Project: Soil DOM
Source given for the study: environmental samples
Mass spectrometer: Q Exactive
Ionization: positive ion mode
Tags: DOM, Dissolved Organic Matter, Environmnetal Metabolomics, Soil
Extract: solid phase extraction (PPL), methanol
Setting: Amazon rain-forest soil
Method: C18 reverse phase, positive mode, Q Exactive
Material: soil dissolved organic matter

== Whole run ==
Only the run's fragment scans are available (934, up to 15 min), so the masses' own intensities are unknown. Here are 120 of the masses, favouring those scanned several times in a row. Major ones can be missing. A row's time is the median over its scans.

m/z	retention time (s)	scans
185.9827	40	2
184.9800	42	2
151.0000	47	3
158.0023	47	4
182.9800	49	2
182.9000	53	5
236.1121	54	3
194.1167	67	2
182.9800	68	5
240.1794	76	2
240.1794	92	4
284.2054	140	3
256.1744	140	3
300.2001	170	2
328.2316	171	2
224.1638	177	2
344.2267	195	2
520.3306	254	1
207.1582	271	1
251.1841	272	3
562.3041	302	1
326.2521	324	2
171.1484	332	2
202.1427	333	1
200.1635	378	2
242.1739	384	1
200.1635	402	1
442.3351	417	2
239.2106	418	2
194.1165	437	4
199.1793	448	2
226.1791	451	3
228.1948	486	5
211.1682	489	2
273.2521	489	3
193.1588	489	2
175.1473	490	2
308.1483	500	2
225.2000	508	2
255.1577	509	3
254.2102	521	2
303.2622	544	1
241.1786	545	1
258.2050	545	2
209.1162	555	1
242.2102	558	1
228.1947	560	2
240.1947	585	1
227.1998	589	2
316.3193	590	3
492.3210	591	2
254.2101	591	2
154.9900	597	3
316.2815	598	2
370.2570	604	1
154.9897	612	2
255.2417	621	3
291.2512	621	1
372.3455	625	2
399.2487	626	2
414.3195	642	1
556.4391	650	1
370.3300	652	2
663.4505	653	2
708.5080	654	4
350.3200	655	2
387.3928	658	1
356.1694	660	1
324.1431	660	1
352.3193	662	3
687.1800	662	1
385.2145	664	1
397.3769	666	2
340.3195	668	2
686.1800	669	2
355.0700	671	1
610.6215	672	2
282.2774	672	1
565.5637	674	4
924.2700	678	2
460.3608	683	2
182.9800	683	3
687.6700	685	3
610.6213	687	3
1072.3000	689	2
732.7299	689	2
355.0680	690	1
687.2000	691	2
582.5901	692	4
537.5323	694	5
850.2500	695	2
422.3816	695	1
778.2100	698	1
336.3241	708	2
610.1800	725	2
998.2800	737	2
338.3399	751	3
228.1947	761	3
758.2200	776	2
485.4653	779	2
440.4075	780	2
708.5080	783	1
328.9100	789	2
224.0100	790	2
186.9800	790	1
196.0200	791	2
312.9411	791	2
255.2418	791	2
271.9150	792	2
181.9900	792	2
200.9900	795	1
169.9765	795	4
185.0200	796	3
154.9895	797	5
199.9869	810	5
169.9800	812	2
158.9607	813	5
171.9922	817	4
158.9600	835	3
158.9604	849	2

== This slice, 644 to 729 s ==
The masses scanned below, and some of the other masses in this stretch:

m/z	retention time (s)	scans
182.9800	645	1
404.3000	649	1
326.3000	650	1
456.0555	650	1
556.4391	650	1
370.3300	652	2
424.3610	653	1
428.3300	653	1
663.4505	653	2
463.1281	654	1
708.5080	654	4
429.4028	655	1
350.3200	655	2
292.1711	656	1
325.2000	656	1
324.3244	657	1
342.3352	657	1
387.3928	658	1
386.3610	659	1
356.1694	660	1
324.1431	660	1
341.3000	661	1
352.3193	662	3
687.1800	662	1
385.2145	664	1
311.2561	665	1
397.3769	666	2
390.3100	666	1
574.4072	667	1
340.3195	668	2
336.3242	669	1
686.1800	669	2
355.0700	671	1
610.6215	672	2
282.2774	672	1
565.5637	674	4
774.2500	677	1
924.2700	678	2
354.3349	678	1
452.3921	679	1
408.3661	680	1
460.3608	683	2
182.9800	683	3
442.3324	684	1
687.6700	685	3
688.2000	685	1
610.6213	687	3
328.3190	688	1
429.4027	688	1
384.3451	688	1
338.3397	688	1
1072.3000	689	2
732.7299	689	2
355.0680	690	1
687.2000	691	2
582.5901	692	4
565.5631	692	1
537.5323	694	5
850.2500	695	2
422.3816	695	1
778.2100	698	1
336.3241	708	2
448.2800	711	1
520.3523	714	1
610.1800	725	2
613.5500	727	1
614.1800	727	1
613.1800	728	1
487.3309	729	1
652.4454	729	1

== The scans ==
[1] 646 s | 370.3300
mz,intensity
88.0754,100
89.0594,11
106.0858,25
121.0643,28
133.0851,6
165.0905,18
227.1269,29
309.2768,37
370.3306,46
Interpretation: Tentatively the lipid FA 18:1 amide of diethanolamine (C22H43NO3, [M+H]+).
Fragment ions: 370.3306: C22H44NO3+ (precursor); 309.2768: C20H37O2+; 165.0905: C10H13O2+; 121.0643: C8H9O+; 106.0858: C4H12NO2+; 88.0754: C4H10NO+

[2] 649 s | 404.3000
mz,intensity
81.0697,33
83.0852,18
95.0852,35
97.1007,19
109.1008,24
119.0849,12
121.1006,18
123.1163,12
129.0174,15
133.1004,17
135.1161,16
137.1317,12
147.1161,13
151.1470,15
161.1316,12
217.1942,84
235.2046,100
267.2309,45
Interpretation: C21H42NO6+; most likely C21H38O6 as [M+NH4]+. No structure assigned.
Fragment ions: 267.2309: C17H31O2+; 217.1942: C16H25+; 161.1316: C12H17+; 151.1470: C11H19+; 147.1161: C11H15+; 137.1317: C10H17+; 135.1161: C10H15+; 133.1004: C10H13+; 129.0174: C5H5O4+; 123.1163: C9H15+; 121.1006: C9H13+; 119.0849: C9H11+; 109.1008: C8H13+; 97.1007: C7H13+; 95.0852: C7H11+; 83.0852: C6H11+; 81.0697: C6H9+

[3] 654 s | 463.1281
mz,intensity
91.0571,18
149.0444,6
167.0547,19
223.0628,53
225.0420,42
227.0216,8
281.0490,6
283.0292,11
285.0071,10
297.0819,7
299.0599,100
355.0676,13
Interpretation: Reads as siloxane background ion.

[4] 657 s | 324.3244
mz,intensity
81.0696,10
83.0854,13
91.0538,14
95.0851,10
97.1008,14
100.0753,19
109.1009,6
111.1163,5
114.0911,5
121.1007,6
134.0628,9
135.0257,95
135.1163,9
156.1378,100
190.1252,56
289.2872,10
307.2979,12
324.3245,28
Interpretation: Composition C21H42NO+; not identified further. This ion alone may not settle the call.
Fragment ions: 324.3245: C21H42NO+ (precursor); 307.2979: C21H39O+; 289.2872: C21H37+; 156.1378: C9H18NO+; 135.1163: C10H15+; 121.1007: C9H13+; 114.0911: C6H12NO+; 111.1163: C8H15+; 109.1009: C8H13+; 100.0753: C5H10NO+; 97.1008: C7H13+; 95.0851: C7H11+; 91.0538: C7H7+; 83.0854: C6H11+; 81.0696: C6H9+

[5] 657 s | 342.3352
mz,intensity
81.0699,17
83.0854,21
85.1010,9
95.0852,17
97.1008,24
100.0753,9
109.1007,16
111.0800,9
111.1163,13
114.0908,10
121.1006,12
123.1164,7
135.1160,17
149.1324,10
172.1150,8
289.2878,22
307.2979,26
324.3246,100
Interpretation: Composition C21H44NO2+; not identified further.
Fragment ions: 324.3246: C21H42NO+; 307.2979: C21H39O+; 289.2878: C21H37+; 149.1324: C11H17+; 135.1160: C10H15+; 123.1164: C9H15+; 121.1006: C9H13+; 111.1163: C8H15+; 111.0800: C7H11O+; 109.1007: C8H13+; 97.1008: C7H13+; 95.0852: C7H11+; 85.1010: C6H13+; 83.0854: C6H11+; 81.0699: C6H9+

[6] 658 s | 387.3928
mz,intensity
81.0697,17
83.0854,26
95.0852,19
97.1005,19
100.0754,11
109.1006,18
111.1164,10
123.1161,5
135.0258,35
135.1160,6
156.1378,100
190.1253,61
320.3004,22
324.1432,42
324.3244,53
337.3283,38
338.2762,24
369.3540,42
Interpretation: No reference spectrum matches. No confident formula. Fragments with one fitting formula: 156.1378 C9H18NO+, 135.1160 C10H15+, 123.1161 C9H15+, 111.1164 C8H15+, 109.1006 C8H13+, 100.0754 C5H10NO+, 97.1005 C7H13+, 95.0852 C7H11+, 83.0854 C6H11+, 81.0697 C6H9+.

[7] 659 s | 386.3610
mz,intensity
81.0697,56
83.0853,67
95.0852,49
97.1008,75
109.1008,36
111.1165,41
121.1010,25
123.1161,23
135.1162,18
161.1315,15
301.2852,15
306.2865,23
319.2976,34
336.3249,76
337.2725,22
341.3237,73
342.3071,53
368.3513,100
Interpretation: Ion formula probably C23H48NO3+.
Fragment ions: 368.3513: C23H46NO2+; 336.3249: C22H42NO+; 319.2976: C22H39O+; 161.1315: C12H17+; 135.1162: C10H15+; 123.1161: C9H15+; 121.1010: C9H13+; 111.1165: C8H15+; 109.1008: C8H13+; 97.1008: C7H13+; 95.0852: C7H11+; 83.0853: C6H11+; 81.0697: C6H9+

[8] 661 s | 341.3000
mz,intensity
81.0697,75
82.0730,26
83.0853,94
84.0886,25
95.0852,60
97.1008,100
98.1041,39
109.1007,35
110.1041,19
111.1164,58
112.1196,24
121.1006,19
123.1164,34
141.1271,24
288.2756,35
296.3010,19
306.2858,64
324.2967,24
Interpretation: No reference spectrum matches. No confident formula. Fragments with one fitting formula: 141.1271 C9H17O+, 123.1164 C9H15+, 121.1006 C9H13+, 111.1164 C8H15+, 109.1007 C8H13+, 97.1008 C7H13+, 95.0852 C7H11+, 83.0853 C6H11+, 81.0697 C6H9+.

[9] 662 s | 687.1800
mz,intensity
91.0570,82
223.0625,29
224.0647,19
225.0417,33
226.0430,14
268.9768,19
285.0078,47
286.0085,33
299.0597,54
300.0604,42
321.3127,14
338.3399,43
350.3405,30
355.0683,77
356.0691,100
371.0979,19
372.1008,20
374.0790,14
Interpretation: Reads as siloxane background ion.

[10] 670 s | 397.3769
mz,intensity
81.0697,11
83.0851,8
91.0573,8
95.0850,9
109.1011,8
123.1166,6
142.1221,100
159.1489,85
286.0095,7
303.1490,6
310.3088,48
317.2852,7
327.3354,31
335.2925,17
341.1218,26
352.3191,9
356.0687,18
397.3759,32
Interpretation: [M+H]+ of C24H48N2O2; probably N-[4-(decanoylamino)butyl]decanamide, CCCCCCCCCC(=O)NCCCCNC(=O)CCCCCCCCC or a near isomer.
Fragment ions: 397.3759: C24H49N2O2+ (precursor); 352.3191: C22H42NO2+; 327.3354: C20H43N2O+; 310.3088: C20H40NO+; 159.1489: C8H19N2O+; 142.1221: C8H16NO+; 123.1166: C9H15+; 109.1011: C8H13+; 95.0850: C7H11+; 83.0851: C6H11+; 81.0697: C6H9+

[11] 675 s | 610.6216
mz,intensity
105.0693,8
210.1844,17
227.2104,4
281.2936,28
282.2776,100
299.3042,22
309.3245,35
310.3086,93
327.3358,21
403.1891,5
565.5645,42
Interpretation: Ion formula probably C38H80N3O2+.
Ranked candidates for C38H76N2O2 [M+NH4]+: CCCCCCCCCCCCCCCCCC(=O)NCCNC(=O)CCCCCCCCCCCCCCCCC: 0.47; other: 0.53
Fragment ions: 565.5645: C36H73N2O2+; 327.3358: C20H43N2O+; 310.3086: C20H40NO+; 309.3245: C20H41N2+; 299.3042: C18H39N2O+; 282.2776: C18H36NO+; 281.2936: C18H37N2+; 227.2104: C13H27N2O+; 210.1844: C13H24NO+; 105.0693: C8H9+

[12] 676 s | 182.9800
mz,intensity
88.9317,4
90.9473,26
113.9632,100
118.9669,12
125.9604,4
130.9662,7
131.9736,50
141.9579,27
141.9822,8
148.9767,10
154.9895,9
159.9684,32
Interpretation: Reads as inorganic or metal-containing ion.

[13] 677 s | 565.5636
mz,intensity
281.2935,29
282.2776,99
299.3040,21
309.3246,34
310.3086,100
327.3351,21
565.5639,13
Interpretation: [M+H]+ of C36H72N2O2; probably N-[2-(hexadecanoylamino)ethyl]octadecanamide, CCCCCCCCCCCCCCCCCC(=O)NCCNC(=O)CCCCCCCCCCCCCCC or a near isomer.
Fragment ions: 565.5639: C36H73N2O2+ (precursor); 327.3351: C20H43N2O+; 310.3086: C20H40NO+; 309.3246: C20H41N2+; 299.3040: C18H39N2O+; 282.2776: C18H36NO+; 281.2935: C18H37N2+

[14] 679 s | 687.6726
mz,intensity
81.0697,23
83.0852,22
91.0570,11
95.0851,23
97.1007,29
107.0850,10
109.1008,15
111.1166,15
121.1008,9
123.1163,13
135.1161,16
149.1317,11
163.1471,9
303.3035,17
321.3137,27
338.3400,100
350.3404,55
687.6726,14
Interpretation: Tentatively N-[[[(Z)-docos-13-enoyl]amino]methyl]docos-13-enamide, CCCCCCCCC=CCCCCCCCCCCCC(=O)NCNC(=O)CCCCCCCCCCCC=CCCCCCCCC or a related isomer (C45H86N2O2, [M+H]+).
Fragment ions: 687.6726: C45H87N2O2+ (precursor); 350.3404: C23H44NO+; 338.3400: C22H44NO+; 321.3137: C22H41O+; 303.3035: C22H39+; 163.1471: C12H19+; 149.1317: C11H17+; 135.1161: C10H15+; 123.1163: C9H15+; 121.1008: C9H13+; 111.1166: C8H15+; 109.1008: C8H13+; 107.0850: C8H11+; 97.1007: C7H13+; 95.0851: C7H11+; 83.0852: C6H11+; 81.0697: C6H9+

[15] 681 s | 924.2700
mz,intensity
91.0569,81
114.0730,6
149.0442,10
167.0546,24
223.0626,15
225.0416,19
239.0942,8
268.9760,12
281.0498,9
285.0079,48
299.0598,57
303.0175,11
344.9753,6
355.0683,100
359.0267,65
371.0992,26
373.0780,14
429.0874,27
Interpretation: Reads as siloxane background ion.

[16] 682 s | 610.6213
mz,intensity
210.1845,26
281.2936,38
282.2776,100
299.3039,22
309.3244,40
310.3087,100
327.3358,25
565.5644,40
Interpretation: Ion formula probably C38H80N3O2+.
Ranked candidates for C38H76N2O2 [M+NH4]+: CCCCCCCCCCCCCCCCCC(=O)NCCNC(=O)CCCCCCCCCCCCCCCCC: 0.47; other: 0.53
Fragment ions: 565.5644: C36H73N2O2+; 327.3358: C20H43N2O+; 310.3087: C20H40NO+; 309.3244: C20H41N2+; 299.3039: C18H39N2O+; 282.2776: C18H36NO+; 281.2936: C18H37N2+; 210.1845: C13H24NO+

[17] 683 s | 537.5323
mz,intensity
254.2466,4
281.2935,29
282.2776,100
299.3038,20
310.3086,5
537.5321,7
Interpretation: Tentatively N-[2-(hexadecanoylamino)ethyl]hexadecanamide, CCCCCCCCCCCCCCCC(=O)NCCNC(=O)CCCCCCCCCCCCCCC or a related isomer (C34H68N2O2, [M+H]+).
Fragment ions: 537.5321: C34H69N2O2+ (precursor); 310.3086: C20H40NO+; 299.3038: C18H39N2O+; 282.2776: C18H36NO+; 281.2935: C18H37N2+; 254.2466: C16H32NO+

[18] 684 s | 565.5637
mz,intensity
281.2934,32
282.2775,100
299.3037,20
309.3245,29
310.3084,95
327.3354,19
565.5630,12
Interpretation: [M+H]+ of C36H72N2O2; probably N-[2-(hexadecanoylamino)ethyl]octadecanamide, CCCCCCCCCCCCCCCCCC(=O)NCCNC(=O)CCCCCCCCCCCCCCC or a near isomer.
Fragment ions: 565.5630: C36H73N2O2+ (precursor); 327.3354: C20H43N2O+; 310.3084: C20H40NO+; 309.3245: C20H41N2+; 299.3037: C18H39N2O+; 282.2775: C18H36NO+; 281.2934: C18H37N2+

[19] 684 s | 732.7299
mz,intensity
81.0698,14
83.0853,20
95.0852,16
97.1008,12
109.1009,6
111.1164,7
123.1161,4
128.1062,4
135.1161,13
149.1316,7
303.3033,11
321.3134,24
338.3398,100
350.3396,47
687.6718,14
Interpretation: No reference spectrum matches. Ranked ion formulas (unconfirmed): C47H94N3O2+ 0.19. Losses from the precursor: C2H7N to 687.6718. Fragments with one fitting formula: 149.1316 C11H17+, 135.1161 C10H15+, 111.1164 C8H15+, 109.1009 C8H13+, 97.1008 C7H13+, 95.0852 C7H11+, 83.0853 C6H11+, 81.0698 C6H9+.

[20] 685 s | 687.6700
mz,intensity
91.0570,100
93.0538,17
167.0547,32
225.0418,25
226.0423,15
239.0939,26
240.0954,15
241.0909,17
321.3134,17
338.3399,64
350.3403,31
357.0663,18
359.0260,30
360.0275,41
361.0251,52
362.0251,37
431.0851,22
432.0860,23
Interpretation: Ion formula probably C45H87N2O2+. A better scan would help confirm this. Much of the strong signal is not assigned to this ion.

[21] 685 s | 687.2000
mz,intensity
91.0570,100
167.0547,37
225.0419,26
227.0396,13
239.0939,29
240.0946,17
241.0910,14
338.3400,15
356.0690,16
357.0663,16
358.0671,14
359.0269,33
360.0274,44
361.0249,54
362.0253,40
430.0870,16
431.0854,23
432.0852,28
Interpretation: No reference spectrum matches. No confident formula.

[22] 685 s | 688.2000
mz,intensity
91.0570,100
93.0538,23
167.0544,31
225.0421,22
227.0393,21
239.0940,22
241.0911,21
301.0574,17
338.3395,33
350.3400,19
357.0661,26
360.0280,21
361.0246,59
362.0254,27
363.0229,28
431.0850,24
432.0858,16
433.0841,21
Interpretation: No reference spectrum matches. No confident formula. Fragments with one fitting formula: 93.0538 C3H9O3+.

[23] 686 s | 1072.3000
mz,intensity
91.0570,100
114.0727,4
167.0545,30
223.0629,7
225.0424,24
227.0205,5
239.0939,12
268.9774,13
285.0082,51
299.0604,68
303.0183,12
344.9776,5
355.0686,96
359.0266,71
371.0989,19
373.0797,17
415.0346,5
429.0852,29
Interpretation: Reads as siloxane background ion.

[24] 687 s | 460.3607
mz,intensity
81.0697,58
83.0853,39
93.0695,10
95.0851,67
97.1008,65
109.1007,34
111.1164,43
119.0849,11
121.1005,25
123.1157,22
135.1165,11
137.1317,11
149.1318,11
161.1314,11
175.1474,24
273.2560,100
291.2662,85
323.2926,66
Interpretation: C25H50NO6+; most likely C25H46O6 as [M+NH4]+. No structure assigned.
Fragment ions: 323.2926: C21H39O2+; 175.1474: C13H19+; 161.1314: C12H17+; 149.1318: C11H17+; 137.1317: C10H17+; 135.1165: C10H15+; 123.1157: C9H15+; 121.1005: C9H13+; 119.0849: C9H11+; 111.1164: C8H15+; 109.1007: C8H13+; 97.1008: C7H13+; 95.0851: C7H11+; 93.0695: C7H9+; 83.0853: C6H11+; 81.0697: C6H9+

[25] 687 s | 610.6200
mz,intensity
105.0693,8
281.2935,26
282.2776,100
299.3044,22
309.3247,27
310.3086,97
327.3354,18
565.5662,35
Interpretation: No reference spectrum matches. Ranked ion formulas (unconfirmed): C38H80N3O2+ 0.20. Fragments with one fitting formula: 105.0693 C8H9+.

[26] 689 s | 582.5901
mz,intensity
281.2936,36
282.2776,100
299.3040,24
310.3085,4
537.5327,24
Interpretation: Tentatively N-[2-(hexadecanoylamino)ethyl]octadecanamide, CCCCCCCCCCCCCCCCCC(=O)NCCNC(=O)CCCCCCCCCCCCCCC or a related isomer (C36H72N2O2, [M+NH4]+).
Fragment ions: 537.5327: C34H69N2O2+; 310.3085: C20H40NO+; 299.3040: C18H39N2O+; 282.2776: C18H36NO+; 281.2936: C18H37N2+

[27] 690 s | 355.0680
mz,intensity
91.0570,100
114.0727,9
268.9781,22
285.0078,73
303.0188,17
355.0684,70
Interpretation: Reads as siloxane background ion.

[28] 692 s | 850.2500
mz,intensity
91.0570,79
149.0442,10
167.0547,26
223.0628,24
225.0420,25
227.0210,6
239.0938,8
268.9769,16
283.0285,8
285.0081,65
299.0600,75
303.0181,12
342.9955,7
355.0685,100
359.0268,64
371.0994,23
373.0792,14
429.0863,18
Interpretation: Reads as siloxane background ion.

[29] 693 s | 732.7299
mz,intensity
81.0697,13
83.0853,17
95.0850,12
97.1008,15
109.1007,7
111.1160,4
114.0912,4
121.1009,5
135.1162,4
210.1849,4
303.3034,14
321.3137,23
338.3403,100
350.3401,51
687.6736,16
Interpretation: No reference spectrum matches. Ranked ion formulas (unconfirmed): C47H94N3O2+ 0.24. Losses from the precursor: C2H7N to 687.6736. Fragments with one fitting formula: 109.1007 C8H13+, 97.1008 C7H13+, 95.0850 C7H11+, 83.0853 C6H11+, 81.0697 C6H9+.

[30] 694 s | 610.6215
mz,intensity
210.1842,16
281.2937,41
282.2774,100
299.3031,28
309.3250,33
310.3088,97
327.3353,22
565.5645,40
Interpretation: Ion formula probably C38H80N3O2+.
Ranked candidates for C38H76N2O2 [M+NH4]+: CCCCCCCCCCCCCCCCCC(=O)NCCNC(=O)CCCCCCCCCCCCCCCCC: 0.47; other: 0.53
Fragment ions: 565.5645: C36H73N2O2+; 327.3353: C20H43N2O+; 310.3088: C20H40NO+; 309.3250: C20H41N2+; 282.2774: C18H36NO+; 281.2937: C18H37N2+; 210.1842: C13H24NO+

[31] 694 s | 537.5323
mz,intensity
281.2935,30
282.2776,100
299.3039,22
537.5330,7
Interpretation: Tentatively N-[2-(hexadecanoylamino)ethyl]hexadecanamide, CCCCCCCCCCCCCCCC(=O)NCCNC(=O)CCCCCCCCCCCCCCC or a related isomer (C34H68N2O2, [M+H]+). Class: Fatty Acyls.
Fragment ions: 537.5330: C34H69N2O2+ (precursor); 299.3039: C18H39N2O+; 282.2776: C18H36NO+; 281.2935: C18H37N2+

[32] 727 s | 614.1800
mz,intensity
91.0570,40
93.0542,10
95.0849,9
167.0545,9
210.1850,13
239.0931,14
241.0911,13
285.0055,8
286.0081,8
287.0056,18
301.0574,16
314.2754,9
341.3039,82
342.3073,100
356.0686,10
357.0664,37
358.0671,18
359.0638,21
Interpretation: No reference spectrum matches. No confident formula. Fragments with one fitting formula: 95.0849 C7H11+, 93.0542 C3H9O3+.

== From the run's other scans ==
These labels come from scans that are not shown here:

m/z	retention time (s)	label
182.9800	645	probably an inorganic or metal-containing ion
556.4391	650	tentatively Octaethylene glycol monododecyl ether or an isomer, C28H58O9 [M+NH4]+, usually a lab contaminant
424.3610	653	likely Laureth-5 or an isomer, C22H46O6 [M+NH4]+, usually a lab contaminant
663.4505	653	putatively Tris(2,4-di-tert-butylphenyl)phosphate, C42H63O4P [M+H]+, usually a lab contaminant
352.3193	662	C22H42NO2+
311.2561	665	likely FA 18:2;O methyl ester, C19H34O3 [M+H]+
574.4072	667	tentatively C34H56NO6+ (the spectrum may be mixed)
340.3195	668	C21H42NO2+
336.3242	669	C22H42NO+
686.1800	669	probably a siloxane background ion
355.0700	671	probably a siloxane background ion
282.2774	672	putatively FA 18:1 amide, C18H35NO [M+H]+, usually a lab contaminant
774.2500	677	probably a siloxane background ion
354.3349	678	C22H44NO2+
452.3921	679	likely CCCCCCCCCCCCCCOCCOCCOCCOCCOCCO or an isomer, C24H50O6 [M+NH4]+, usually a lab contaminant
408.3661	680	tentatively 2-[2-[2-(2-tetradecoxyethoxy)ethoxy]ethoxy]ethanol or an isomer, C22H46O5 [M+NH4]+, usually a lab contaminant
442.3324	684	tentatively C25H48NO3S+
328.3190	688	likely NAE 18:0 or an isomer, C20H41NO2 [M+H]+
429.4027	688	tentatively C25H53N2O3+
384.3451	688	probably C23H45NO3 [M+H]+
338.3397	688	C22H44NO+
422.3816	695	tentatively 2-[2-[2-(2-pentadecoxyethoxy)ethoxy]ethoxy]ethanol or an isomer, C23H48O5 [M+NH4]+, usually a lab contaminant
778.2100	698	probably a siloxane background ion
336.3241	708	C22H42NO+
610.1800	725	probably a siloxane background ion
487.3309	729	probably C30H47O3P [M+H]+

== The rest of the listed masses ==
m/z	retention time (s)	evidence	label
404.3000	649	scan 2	probably C21H38O6 [M+NH4]+
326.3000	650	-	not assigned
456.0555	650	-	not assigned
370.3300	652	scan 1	tentatively FA 18:1 amide of diethanolamine, C22H43NO3 [M+H]+, usually a lab contaminant
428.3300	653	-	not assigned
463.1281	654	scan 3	probably a siloxane background ion
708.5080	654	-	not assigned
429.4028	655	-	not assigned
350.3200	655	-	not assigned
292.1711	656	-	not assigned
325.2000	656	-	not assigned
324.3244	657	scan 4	probably C21H42NO+
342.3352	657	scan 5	C21H44NO2+
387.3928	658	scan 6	not assigned
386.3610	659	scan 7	tentatively C23H48NO3+
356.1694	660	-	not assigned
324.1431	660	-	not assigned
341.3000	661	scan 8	not assigned
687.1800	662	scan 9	probably a siloxane background ion
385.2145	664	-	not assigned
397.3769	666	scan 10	likely N-[4-(decanoylamino)butyl]decanamide or an isomer, C24H48N2O2 [M+H]+, usually a lab contaminant
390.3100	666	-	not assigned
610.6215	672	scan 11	tentatively C38H80N3O2+
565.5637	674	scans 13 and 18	likely N-[2-(hexadecanoylamino)ethyl]octadecanamide or an isomer, C36H72N2O2 [M+H]+, usually a lab contaminant
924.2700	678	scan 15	probably a siloxane background ion
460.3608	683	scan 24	probably C25H46O6 [M+NH4]+
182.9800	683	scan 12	probably an inorganic or metal-containing ion
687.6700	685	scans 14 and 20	tentatively N-[[[(Z)-docos-13-enoyl]amino]methyl]docos-13-enamide or an isomer, C45H86N2O2 [M+H]+, usually a lab contaminant
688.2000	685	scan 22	not assigned
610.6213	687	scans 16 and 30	tentatively C38H80N3O2+
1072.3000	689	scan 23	probably a siloxane background ion
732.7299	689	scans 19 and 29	not assigned
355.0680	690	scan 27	probably a siloxane background ion
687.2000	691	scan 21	not assigned
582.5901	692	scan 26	tentatively N-[2-(hexadecanoylamino)ethyl]octadecanamide or an isomer, C36H72N2O2 [M+NH4]+, usually a lab contaminant
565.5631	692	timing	probably [M+H]+ of the molecule that gives 582.5901 (tentatively N-[2-(hexadecanoylamino)ethyl]octadecanamide or an isomer), usually a lab contaminant
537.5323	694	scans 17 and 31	tentatively N-[2-(hexadecanoylamino)ethyl]hexadecanamide or an isomer, C34H68N2O2 [M+H]+, usually a lab contaminant
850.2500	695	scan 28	probably a siloxane background ion
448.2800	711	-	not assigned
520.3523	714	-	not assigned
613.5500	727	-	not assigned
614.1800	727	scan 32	not assigned
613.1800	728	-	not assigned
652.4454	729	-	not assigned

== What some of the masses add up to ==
- At 692 s, 2 masses probably come from one molecule, tentatively N-[2-(hexadecanoylamino)ethyl]octadecanamide or an isomer (C36H72N2O2), usually a lab contaminant: 582.5901 [M+NH4]+ and 565.5631 [M+H]+.